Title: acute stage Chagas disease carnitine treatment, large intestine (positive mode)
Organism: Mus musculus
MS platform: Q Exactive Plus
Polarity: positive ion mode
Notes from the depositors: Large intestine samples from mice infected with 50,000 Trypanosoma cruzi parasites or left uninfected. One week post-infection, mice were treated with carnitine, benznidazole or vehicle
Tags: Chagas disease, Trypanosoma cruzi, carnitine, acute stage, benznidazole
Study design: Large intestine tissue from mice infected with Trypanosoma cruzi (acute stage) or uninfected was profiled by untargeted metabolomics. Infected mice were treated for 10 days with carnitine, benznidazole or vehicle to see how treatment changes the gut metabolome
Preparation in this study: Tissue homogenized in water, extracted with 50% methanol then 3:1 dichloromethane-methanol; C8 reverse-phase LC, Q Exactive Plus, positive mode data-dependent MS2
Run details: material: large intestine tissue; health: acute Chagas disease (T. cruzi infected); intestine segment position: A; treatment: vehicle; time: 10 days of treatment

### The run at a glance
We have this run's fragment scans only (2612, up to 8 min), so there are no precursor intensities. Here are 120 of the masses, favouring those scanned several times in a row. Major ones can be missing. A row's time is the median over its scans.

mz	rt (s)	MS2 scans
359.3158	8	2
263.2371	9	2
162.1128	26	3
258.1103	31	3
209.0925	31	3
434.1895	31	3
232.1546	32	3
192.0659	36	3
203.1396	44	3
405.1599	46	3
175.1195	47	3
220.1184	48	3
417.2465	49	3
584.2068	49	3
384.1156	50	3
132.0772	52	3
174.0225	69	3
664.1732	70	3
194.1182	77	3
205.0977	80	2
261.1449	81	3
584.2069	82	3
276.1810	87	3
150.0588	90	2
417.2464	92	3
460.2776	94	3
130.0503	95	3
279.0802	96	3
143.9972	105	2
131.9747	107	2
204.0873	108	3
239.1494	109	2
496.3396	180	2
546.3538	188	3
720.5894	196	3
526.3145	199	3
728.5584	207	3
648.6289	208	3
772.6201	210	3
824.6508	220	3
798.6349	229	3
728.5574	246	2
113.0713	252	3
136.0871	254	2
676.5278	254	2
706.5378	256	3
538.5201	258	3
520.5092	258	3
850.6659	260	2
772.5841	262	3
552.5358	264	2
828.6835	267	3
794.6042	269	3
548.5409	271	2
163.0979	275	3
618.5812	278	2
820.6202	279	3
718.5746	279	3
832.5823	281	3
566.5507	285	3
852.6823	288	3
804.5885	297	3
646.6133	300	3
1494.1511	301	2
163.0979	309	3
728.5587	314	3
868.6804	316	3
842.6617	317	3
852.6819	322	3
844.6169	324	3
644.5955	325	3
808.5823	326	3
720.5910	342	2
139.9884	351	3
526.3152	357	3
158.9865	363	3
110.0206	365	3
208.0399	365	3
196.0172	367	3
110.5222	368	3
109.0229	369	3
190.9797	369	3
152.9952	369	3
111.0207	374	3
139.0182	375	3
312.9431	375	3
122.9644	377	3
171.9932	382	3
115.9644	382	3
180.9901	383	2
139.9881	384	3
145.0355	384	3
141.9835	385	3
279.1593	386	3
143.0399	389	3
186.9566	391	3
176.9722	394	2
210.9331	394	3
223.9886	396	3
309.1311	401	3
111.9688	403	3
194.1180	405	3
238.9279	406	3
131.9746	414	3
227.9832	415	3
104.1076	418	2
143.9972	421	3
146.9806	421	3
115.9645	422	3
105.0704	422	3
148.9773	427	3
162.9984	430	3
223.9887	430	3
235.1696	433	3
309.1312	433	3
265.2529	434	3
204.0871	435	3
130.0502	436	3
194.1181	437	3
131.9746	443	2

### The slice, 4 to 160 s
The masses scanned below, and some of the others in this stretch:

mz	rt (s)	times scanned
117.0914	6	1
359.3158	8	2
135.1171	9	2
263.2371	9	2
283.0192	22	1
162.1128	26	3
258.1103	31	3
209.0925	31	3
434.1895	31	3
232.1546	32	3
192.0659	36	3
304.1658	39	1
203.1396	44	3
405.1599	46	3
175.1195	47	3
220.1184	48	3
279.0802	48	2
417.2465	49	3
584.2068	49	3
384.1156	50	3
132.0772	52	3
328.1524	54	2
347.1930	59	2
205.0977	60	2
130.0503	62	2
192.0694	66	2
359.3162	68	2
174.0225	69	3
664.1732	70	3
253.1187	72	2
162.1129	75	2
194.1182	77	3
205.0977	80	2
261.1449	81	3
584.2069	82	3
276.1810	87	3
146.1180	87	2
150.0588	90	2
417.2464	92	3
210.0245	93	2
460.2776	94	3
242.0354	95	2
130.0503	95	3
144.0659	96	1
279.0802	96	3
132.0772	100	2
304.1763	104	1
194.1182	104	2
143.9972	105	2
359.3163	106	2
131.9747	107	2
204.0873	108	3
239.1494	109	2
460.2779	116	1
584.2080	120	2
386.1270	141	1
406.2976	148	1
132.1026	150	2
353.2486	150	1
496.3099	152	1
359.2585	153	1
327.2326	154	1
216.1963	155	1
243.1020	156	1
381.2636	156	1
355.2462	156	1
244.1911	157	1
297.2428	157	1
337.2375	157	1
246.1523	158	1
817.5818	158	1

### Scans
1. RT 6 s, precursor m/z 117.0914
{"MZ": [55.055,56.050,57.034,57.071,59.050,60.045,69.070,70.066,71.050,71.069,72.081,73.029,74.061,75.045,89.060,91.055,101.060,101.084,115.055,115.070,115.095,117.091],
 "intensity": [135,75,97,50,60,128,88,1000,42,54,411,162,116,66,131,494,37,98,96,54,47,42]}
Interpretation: Neutral losses: C2H4 to 89.060. Small ions: 89.060 C4H9O2+, 75.045 C3H7O2+, 74.061 C3H8NO+, 73.029 C3H5O2+, 72.081 C4H10N+, 70.066 C4H8N+, 69.070 C5H9+, 60.045 C2H6NO+, 59.050 C3H7O+, 57.071 C4H9+, 57.034 C3H5O+, 56.050 C3H6N+, 55.055 C4H7+. Formula: undetermined. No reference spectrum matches.

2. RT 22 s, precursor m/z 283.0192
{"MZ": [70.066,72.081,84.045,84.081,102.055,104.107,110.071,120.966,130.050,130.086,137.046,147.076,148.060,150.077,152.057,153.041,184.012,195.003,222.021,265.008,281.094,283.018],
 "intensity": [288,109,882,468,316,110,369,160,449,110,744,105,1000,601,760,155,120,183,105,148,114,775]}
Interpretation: Neutral losses: C6H10O5 to 120.966. Small ions: 72.081 C4H10N+, 70.066 C4H8N+. Formula: undetermined. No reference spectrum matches.

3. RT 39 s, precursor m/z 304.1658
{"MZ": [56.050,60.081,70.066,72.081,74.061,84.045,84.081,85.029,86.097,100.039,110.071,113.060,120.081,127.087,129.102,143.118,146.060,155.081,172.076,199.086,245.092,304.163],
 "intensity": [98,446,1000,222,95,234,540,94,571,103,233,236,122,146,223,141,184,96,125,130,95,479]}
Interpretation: Best ion formula, uncertain: C16H22N3O3+.
Fragment ions: 56.050: C3H6N+; 60.081: C3H10N+; 70.066: C4H8N+; 72.081: C4H10N+; 74.061: C3H8NO+; 84.045: C4H6NO+; 84.081: C5H10N+; 85.029: C4H5O2+; 86.097: C5H12N+; 100.039: C4H6NO2+; 110.071: C5H8N3+; 113.060: C6H9O2+; 120.081: C8H10N+; 127.087: C6H11N2O+; 129.102: C6H13N2O+; 143.118: C7H15N2O+; 146.060: C9H8NO+; 155.081: C7H11N2O2+; 172.076: C11H10NO+; 199.086: C12H11N2O+; 245.092: C13H13N2O3+ loss of C3H9N; 304.163: C16H22N3O3+ (precursor)

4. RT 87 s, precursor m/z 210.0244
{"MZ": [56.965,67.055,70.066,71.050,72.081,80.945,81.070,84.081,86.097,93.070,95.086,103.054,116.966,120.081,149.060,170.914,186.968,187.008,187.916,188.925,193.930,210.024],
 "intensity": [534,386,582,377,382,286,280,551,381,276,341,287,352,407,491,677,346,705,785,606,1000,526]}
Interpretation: Small ions: 67.055 C5H7+. Formula: undetermined. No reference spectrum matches.

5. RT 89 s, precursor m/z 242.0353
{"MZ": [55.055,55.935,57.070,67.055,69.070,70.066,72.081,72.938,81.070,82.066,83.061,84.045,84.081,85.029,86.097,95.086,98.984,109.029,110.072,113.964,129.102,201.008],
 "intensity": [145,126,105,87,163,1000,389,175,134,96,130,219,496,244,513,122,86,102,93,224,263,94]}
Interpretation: Small ions: 84.081 C5H10N+, 84.045 C4H6NO+, 83.061 C4H7N2+, 82.066 C5H8N+, 72.081 C4H10N+, 70.066 C4H8N+, 57.070 C4H9+, 55.055 C4H7+. Formula: undetermined. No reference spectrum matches.

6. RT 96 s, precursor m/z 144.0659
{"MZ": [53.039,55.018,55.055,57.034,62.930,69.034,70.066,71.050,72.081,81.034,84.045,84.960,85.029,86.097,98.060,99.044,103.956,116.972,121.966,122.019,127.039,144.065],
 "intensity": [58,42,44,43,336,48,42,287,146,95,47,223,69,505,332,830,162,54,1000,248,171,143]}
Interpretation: Ion formula C6H10NO3+; adduct and structure open. Much of the strong signal is not assigned to this ion.

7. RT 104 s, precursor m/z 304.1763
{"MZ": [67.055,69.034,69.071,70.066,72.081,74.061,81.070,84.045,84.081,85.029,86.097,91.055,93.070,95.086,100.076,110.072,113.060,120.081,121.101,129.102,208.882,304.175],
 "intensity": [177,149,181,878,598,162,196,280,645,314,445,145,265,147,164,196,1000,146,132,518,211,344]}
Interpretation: Ion formula C14H26NO6+; adduct and structure open. A better scan would help confirm this.
Fragment ions: 67.055: C5H7+; 69.034: C4H5O+; 69.071: C5H9+; 81.070: C6H9+; 85.029: C4H5O2+; 91.055: C7H7+; 93.070: C7H9+; 95.086: C7H11+; 113.060: C6H9O2+; 121.101: C9H13+; 304.175: C14H26NO6+ (precursor)

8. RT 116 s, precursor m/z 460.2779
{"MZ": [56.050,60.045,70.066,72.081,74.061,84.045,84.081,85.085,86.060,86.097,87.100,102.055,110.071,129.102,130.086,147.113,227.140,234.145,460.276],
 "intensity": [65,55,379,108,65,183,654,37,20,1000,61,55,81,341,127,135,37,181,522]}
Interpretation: Small ions: 147.113 C6H15N2O2+, 110.071 C5H8N3+, 102.055 C4H8NO2+, 86.097 C5H12N+, 84.081 C5H10N+, 84.045 C4H6NO+, 74.061 C3H8NO+, 72.081 C4H10N+, 70.066 C4H8N+, 60.045 C2H6NO+, 56.050 C3H6N+. Tentative formulas, best first: C20H38N5O7+ 0.10. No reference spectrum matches.

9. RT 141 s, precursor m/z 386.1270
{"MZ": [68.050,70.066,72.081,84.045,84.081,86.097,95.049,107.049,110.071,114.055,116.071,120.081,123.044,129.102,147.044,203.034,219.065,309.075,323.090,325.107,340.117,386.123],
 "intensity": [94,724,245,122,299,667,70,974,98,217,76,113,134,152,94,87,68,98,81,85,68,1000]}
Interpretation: Small ions: 120.081 C8H10N+, 116.071 C5H10NO2+, 114.055 C5H8NO2+, 86.097 C5H12N+, 84.081 C5H10N+, 84.045 C4H6NO+, 72.081 C4H10N+, 70.066 C4H8N+, 68.050 C4H6N+. Formula: undetermined. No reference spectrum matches.

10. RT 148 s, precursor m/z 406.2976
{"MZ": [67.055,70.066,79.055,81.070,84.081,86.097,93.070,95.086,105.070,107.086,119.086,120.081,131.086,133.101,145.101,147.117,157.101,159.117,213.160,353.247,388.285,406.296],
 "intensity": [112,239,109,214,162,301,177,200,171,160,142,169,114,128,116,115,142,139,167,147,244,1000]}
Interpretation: Best ion formula, uncertain: C24H40NO4+. A better scan would help confirm this.
Fragment ions: 67.055: C5H7+; 70.066: C4H8N+; 79.055: C6H7+; 81.070: C6H9+; 84.081: C5H10N+; 86.097: C5H12N+; 93.070: C7H9+; 95.086: C7H11+; 105.070: C8H9+; 107.086: C8H11+; 119.086: C9H11+; 120.081: C8H10N+; 131.086: C10H11+; 133.101: C10H13+; 145.101: C11H13+; 147.117: C11H15+; 157.101: C12H13+; 159.117: C12H15+; 353.247: C24H33O2+ loss of 2 H2O + NH3; 388.285: C24H38NO3+ loss of H2O; 406.296: C24H40NO4+ (precursor)

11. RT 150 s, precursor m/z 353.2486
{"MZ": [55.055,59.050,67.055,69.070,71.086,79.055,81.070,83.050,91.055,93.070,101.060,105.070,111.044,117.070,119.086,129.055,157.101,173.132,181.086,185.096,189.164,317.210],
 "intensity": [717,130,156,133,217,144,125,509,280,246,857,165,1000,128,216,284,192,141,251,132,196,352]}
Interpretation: Best ion formula, uncertain: C24H33O2+.
Fragment ions: 55.055: C4H7+; 59.050: C3H7O+; 67.055: C5H7+; 69.070: C5H9+; 71.086: C5H11+; 79.055: C6H7+; 81.070: C6H9+; 83.050: C5H7O+; 91.055: C7H7+; 93.070: C7H9+; 101.060: C5H9O2+; 105.070: C8H9+; 111.044: C6H7O2+; 117.070: C9H9+; 119.086: C9H11+; 157.101: C12H13+; 173.132: C13H17+; 185.096: C13H13O+; 189.164: C14H21+

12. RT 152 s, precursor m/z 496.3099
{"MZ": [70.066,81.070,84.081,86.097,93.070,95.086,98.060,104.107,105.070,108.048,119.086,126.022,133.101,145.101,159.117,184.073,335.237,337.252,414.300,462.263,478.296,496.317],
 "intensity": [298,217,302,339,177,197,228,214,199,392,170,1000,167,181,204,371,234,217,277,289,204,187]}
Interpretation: Tentative formulas, best first: C27H46NO5S+ 0.83. Under C27H46NO5S+: assigned ions: 414.300 C26H40NO3+, 337.252 C24H33O+, 335.237 C24H31O+, 159.117 C12H15+, 145.101 C11H13+, 133.101 C10H13+, 126.022 C2H8NO3S+, 119.086 C9H11+, 108.048 C3H10NOS+, 105.070 C8H9+, 104.107 C5H14NO+, 98.060 C5H8NO+, 95.086 C7H11+, 93.070 C7H9+, 86.097 C5H12N+, 84.081 C5H10N+, 81.070 C6H9+, 70.066 C4H8N+. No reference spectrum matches.

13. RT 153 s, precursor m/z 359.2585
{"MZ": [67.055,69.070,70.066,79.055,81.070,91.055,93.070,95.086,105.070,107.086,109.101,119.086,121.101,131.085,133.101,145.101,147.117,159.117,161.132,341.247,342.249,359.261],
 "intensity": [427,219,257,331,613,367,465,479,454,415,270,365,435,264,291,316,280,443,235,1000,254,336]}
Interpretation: Small ions: 161.132 C12H17+, 159.117 C12H15+, 147.117 C11H15+, 145.101 C11H13+, 133.101 C10H13+, 131.085 C10H11+, 121.101 C9H13+, 119.086 C9H11+, 109.101 C8H13+, 107.086 C8H11+, 105.070 C8H9+, 95.086 C7H11+, 93.070 C7H9+, 91.055 C7H7+, 81.070 C6H9+, 79.055 C6H7+, 70.066 C4H8N+, 69.070 C5H9+, 67.055 C5H7+. Formula: undetermined. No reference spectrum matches.

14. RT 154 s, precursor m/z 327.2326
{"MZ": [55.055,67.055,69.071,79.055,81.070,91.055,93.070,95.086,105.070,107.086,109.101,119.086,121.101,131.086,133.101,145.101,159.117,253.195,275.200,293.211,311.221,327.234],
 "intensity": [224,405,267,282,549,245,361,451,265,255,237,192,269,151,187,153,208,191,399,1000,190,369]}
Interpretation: Small ions: 159.117 C12H15+, 145.101 C11H13+, 133.101 C10H13+, 131.086 C10H11+, 121.101 C9H13+, 119.086 C9H11+, 109.101 C8H13+, 107.086 C8H11+, 105.070 C8H9+, 95.086 C7H11+, 93.070 C7H9+, 91.055 C7H7+, 81.070 C6H9+, 79.055 C6H7+, 69.071 C5H9+, 67.055 C5H7+, 55.055 C4H7+. Formula: undetermined. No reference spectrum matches.

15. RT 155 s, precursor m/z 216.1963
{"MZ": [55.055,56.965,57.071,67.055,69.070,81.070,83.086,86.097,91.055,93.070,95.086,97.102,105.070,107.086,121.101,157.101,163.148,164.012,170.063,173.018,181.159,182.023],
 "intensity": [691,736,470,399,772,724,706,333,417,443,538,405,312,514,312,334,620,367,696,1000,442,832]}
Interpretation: Best ion formula, uncertain: C12H26NO2+.
Fragment ions: 55.055: C4H7+; 57.071: C4H9+; 67.055: C5H7+; 69.070: C5H9+; 81.070: C6H9+; 83.086: C6H11+; 91.055: C7H7+; 93.070: C7H9+; 95.086: C7H11+; 97.102: C7H13+; 105.070: C8H9+; 107.086: C8H11+; 121.101: C9H13+; 163.148: C12H19+ loss of 2 H2O + NH3; 181.159: C12H21O+ loss of H2O + NH3

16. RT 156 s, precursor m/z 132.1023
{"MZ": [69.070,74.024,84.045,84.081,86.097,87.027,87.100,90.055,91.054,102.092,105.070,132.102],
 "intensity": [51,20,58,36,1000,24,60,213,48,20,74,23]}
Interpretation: [M+H]+ of C6H13NO2; a weak lead is Leucine, CC(C)CC(N)C(=O)O or something close to it. Class: Carboxylic acids and derivatives.
Fragment ions: 69.070: C5H9+ loss of CH5NO2; 84.045: C4H6NO+; 86.097: C5H12N+ loss of CH2O2; 90.055: C3H8NO2+ loss of C3H6; 132.102: C6H14NO2+ (precursor)

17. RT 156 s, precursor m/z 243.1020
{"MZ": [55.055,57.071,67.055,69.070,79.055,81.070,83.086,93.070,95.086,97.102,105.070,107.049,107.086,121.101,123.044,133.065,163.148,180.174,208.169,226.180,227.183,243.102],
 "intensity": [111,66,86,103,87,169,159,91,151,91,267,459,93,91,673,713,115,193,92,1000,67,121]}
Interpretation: Best ion formula, uncertain: C15H15O3+.
Fragment ions: 55.055: C4H7+; 57.071: C4H9+; 67.055: C5H7+; 69.070: C5H9+; 79.055: C6H7+; 81.070: C6H9+; 93.070: C7H9+; 95.086: C7H11+; 105.070: C8H9+; 107.049: C7H7O+; 107.086: C8H11+; 123.044: C7H7O2+; 133.065: C9H9O+; 243.102: C15H15O3+ (precursor)

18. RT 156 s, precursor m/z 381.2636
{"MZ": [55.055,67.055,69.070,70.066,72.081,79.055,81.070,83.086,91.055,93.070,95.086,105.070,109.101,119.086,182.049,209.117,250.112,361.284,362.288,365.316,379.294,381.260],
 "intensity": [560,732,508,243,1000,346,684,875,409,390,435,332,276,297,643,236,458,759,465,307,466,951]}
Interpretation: Small ions: 119.086 C9H11+, 109.101 C8H13+, 105.070 C8H9+, 95.086 C7H11+, 93.070 C7H9+, 91.055 C7H7+, 83.086 C6H11+, 81.070 C6H9+, 79.055 C6H7+, 72.081 C4H10N+, 70.066 C4H8N+, 69.070 C5H9+, 67.055 C5H7+, 55.055 C4H7+. Formula: undetermined. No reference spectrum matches.

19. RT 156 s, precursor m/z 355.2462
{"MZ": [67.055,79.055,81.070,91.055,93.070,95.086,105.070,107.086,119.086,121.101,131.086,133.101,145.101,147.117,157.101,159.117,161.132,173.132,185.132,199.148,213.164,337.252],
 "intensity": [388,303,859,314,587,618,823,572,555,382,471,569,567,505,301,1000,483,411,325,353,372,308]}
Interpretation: Best ion formula, uncertain: C20H35O5+. A better scan would help confirm this.
Fragment ions: 67.055: C5H7+; 79.055: C6H7+; 81.070: C6H9+; 91.055: C7H7+; 93.070: C7H9+; 95.086: C7H11+; 105.070: C8H9+; 107.086: C8H11+; 119.086: C9H11+; 121.101: C9H13+; 131.086: C10H11+; 133.101: C10H13+; 145.101: C11H13+; 147.117: C11H15+; 157.101: C12H13+; 159.117: C12H15+; 161.132: C12H17+; 173.132: C13H17+; 185.132: C14H17+

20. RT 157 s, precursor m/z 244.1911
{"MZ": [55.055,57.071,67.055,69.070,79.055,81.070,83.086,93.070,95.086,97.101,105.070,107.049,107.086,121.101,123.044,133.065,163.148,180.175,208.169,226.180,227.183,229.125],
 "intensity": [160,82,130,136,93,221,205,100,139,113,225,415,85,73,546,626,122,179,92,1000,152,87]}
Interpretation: C13H26NO3+; most likely C13H25NO3 as [M+H]+. No structure assigned.
Ranked candidates for C13H25NO3 [M+H]+: 0.10 13-amino-13-oxotridecanoic acid, NC(=O)CCCCCCCCCCCC(=O)O (in silico); 0.90 something else
Fragment ions: 55.055: C4H7+; 57.071: C4H9+; 67.055: C5H7+; 69.070: C5H9+; 79.055: C6H7+; 81.070: C6H9+; 83.086: C6H11+; 93.070: C7H9+; 95.086: C7H11+; 97.101: C7H13+; 105.070: C8H9+; 107.049: C7H7O+; 107.086: C8H11+; 121.101: C9H13+; 123.044: C7H7O2+; 133.065: C9H9O+; 163.148: C12H19+; 180.175: C12H22N+ loss of CH2O2 + H2O; 208.169: C13H22NO+ loss of 2 H2O; 226.180: C13H24NO2+ loss of H2O

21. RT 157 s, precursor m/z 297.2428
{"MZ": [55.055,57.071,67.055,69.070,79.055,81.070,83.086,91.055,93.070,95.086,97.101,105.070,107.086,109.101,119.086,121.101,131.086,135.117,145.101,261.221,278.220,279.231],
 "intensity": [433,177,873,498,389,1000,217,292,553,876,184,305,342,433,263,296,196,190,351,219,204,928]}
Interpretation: A weak lead: FA 18:1;O2, C18H34O4, [M+H-H2O]+.
Fragment ions: 55.055: C4H7+; 57.071: C4H9+; 67.055: C5H7+; 69.070: C5H9+; 79.055: C6H7+; 81.070: C6H9+; 83.086: C6H11+; 91.055: C7H7+; 93.070: C7H9+; 95.086: C7H11+; 97.101: C7H13+; 105.070: C8H9+; 107.086: C8H11+; 109.101: C8H13+; 119.086: C9H11+; 121.101: C9H13+; 131.086: C10H11+; 135.117: C10H15+; 145.101: C11H13+; 261.221: C18H29O+ loss of 2 H2O; 279.231: C18H31O2+ loss of H2O

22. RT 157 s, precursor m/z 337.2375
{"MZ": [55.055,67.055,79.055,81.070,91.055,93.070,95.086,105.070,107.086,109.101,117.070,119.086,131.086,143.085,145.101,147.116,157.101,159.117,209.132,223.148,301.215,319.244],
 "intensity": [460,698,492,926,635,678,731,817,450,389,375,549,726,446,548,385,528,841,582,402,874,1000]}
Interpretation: C20H33O4+; most likely C20H32O4 as [M+H]+. No structure assigned.
Ranked candidates for C20H32O4 [M+H]+: 0.48 PGB1, CCCCCC(O)C=CC1=C(CCCCCCC(=O)O)C(=O)CC1; 0.05 Prostaglandin F2-alpha 1,15-lactone, CCCCCC1C=CC2C(O)CC(O)C2CC=CCCCC(=O)O1; 0.47 something else
Fragment ions: 55.055: C4H7+; 67.055: C5H7+; 79.055: C6H7+; 81.070: C6H9+; 91.055: C7H7+; 93.070: C7H9+; 95.086: C7H11+; 105.070: C8H9+; 107.086: C8H11+; 109.101: C8H13+; 117.070: C9H9+; 119.086: C9H11+; 131.086: C10H11+; 143.085: C11H11+; 145.101: C11H13+; 147.116: C11H15+; 157.101: C12H13+; 159.117: C12H15+; 223.148: C17H19+; 301.215: C20H29O2+ loss of 2 H2O

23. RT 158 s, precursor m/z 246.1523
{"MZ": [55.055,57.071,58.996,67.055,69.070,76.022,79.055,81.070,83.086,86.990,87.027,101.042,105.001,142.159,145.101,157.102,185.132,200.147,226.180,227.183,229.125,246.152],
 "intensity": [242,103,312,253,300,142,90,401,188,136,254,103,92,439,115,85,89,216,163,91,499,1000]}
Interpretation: [M+H]+ of C12H23NO2S; best candidate, uncertain: 2-octyl-1,3-thiazolidine-4-carboxylic acid, CCCCCCCCC1NC(C(=O)O)CS1. Class: Carboxylic acids and derivatives.
Ranked candidates for C12H23NO2S [M+H]+: 0.68 2-octyl-1,3-thiazolidine-4-carboxylic acid, CCCCCCCCC1NC(C(=O)O)CS1; 0.32 something else
Fragment ions: 55.055: C4H7+; 57.071: C4H9+; 58.996: C2H3S+; 67.055: C5H7+; 69.070: C5H9+; 76.022: C2H6NS+; 79.055: C6H7+; 81.070: C6H9+; 83.086: C6H11+; 86.990: C3H3OS+; 87.027: C4H7S+; 101.042: C5H9S+; 105.001: C3H5O2S+; 142.159: C9H20N+; 145.101: C11H13+; 200.147: C11H22NS+ loss of CH2O2; 229.125: C12H21O2S+ loss of NH3; 246.152: C12H24NO2S+ (precursor)

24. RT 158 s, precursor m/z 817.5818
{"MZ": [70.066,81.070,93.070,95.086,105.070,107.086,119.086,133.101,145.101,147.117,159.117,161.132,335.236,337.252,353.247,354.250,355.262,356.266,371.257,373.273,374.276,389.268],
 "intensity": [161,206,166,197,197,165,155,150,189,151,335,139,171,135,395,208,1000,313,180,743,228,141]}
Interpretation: Small ions: 161.132 C12H17+, 159.117 C12H15+, 147.117 C11H15+, 145.101 C11H13+, 133.101 C10H13+, 119.086 C9H11+, 107.086 C8H11+, 105.070 C8H9+, 95.086 C7H11+, 93.070 C7H9+, 81.070 C6H9+, 70.066 C4H8N+. Formula: undetermined. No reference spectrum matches.

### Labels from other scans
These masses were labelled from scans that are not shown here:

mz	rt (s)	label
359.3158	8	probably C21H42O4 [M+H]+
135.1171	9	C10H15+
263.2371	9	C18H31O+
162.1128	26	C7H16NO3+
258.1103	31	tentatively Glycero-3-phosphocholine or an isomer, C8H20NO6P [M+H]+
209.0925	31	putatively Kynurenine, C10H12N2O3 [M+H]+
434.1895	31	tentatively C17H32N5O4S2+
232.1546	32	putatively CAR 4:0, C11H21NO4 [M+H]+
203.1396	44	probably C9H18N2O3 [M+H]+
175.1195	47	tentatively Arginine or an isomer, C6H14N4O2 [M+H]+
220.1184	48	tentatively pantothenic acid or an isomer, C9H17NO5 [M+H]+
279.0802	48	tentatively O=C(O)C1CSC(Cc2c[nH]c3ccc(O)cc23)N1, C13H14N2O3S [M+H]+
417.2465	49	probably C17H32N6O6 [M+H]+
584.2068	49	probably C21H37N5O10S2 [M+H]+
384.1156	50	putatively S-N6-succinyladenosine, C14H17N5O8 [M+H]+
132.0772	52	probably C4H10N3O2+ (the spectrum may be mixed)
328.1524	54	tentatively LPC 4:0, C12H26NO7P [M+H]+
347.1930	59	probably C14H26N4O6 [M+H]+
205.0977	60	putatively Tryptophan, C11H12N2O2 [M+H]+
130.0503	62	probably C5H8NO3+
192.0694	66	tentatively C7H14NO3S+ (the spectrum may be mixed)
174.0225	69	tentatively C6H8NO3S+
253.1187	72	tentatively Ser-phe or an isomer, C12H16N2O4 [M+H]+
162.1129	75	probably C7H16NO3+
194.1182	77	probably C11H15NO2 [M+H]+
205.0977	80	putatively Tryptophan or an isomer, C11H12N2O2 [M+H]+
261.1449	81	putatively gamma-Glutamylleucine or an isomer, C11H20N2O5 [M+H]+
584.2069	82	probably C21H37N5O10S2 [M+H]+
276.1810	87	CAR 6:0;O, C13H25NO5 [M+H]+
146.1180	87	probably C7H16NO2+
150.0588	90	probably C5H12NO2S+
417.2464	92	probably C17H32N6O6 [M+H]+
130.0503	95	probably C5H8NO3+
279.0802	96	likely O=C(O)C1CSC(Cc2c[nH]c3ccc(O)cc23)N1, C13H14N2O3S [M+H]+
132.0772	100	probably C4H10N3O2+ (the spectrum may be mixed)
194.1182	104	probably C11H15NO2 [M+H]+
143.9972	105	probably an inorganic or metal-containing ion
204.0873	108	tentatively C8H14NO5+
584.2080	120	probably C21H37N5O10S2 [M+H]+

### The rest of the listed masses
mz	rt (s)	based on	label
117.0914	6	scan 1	unassigned
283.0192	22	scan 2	unassigned
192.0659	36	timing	probably [M+H-NH3]+ of the molecule that gives 209.0925 (putatively Kynurenine)
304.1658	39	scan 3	tentatively C16H22N3O3+
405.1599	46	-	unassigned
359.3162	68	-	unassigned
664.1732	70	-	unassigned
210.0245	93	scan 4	unassigned
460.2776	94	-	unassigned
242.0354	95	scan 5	unassigned
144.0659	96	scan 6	probably C6H10NO3+ (the spectrum may be mixed)
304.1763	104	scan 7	probably C14H26NO6+
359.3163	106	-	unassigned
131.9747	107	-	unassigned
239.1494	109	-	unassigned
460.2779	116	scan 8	unassigned
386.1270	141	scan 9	unassigned
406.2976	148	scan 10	tentatively C24H40NO4+
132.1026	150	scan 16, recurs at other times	tentatively Leucine or an isomer, C6H13NO2 [M+H]+ (perhaps background, or a peak's tail)
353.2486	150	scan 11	tentatively C24H33O2+
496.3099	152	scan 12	unassigned
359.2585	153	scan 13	unassigned
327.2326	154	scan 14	unassigned
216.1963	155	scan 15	tentatively C12H26NO2+
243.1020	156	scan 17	tentatively C15H15O3+
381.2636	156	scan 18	unassigned
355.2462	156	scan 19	tentatively C20H35O5+
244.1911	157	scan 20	probably C13H25NO3 [M+H]+
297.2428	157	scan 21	tentatively FA 18:1;O2, C18H34O4 [M+H-H2O]+
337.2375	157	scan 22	probably C20H32O4 [M+H]+
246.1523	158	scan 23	tentatively 2-octyl-1,3-thiazolidine-4-carboxylic acid, C12H23NO2S [M+H]+
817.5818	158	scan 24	unassigned

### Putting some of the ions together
- At 31 s, 2 masses probably come from one molecule, putatively Kynurenine (C10H12N2O3): 209.0925 [M+H]+ and 192.0659 [M+H-NH3]+.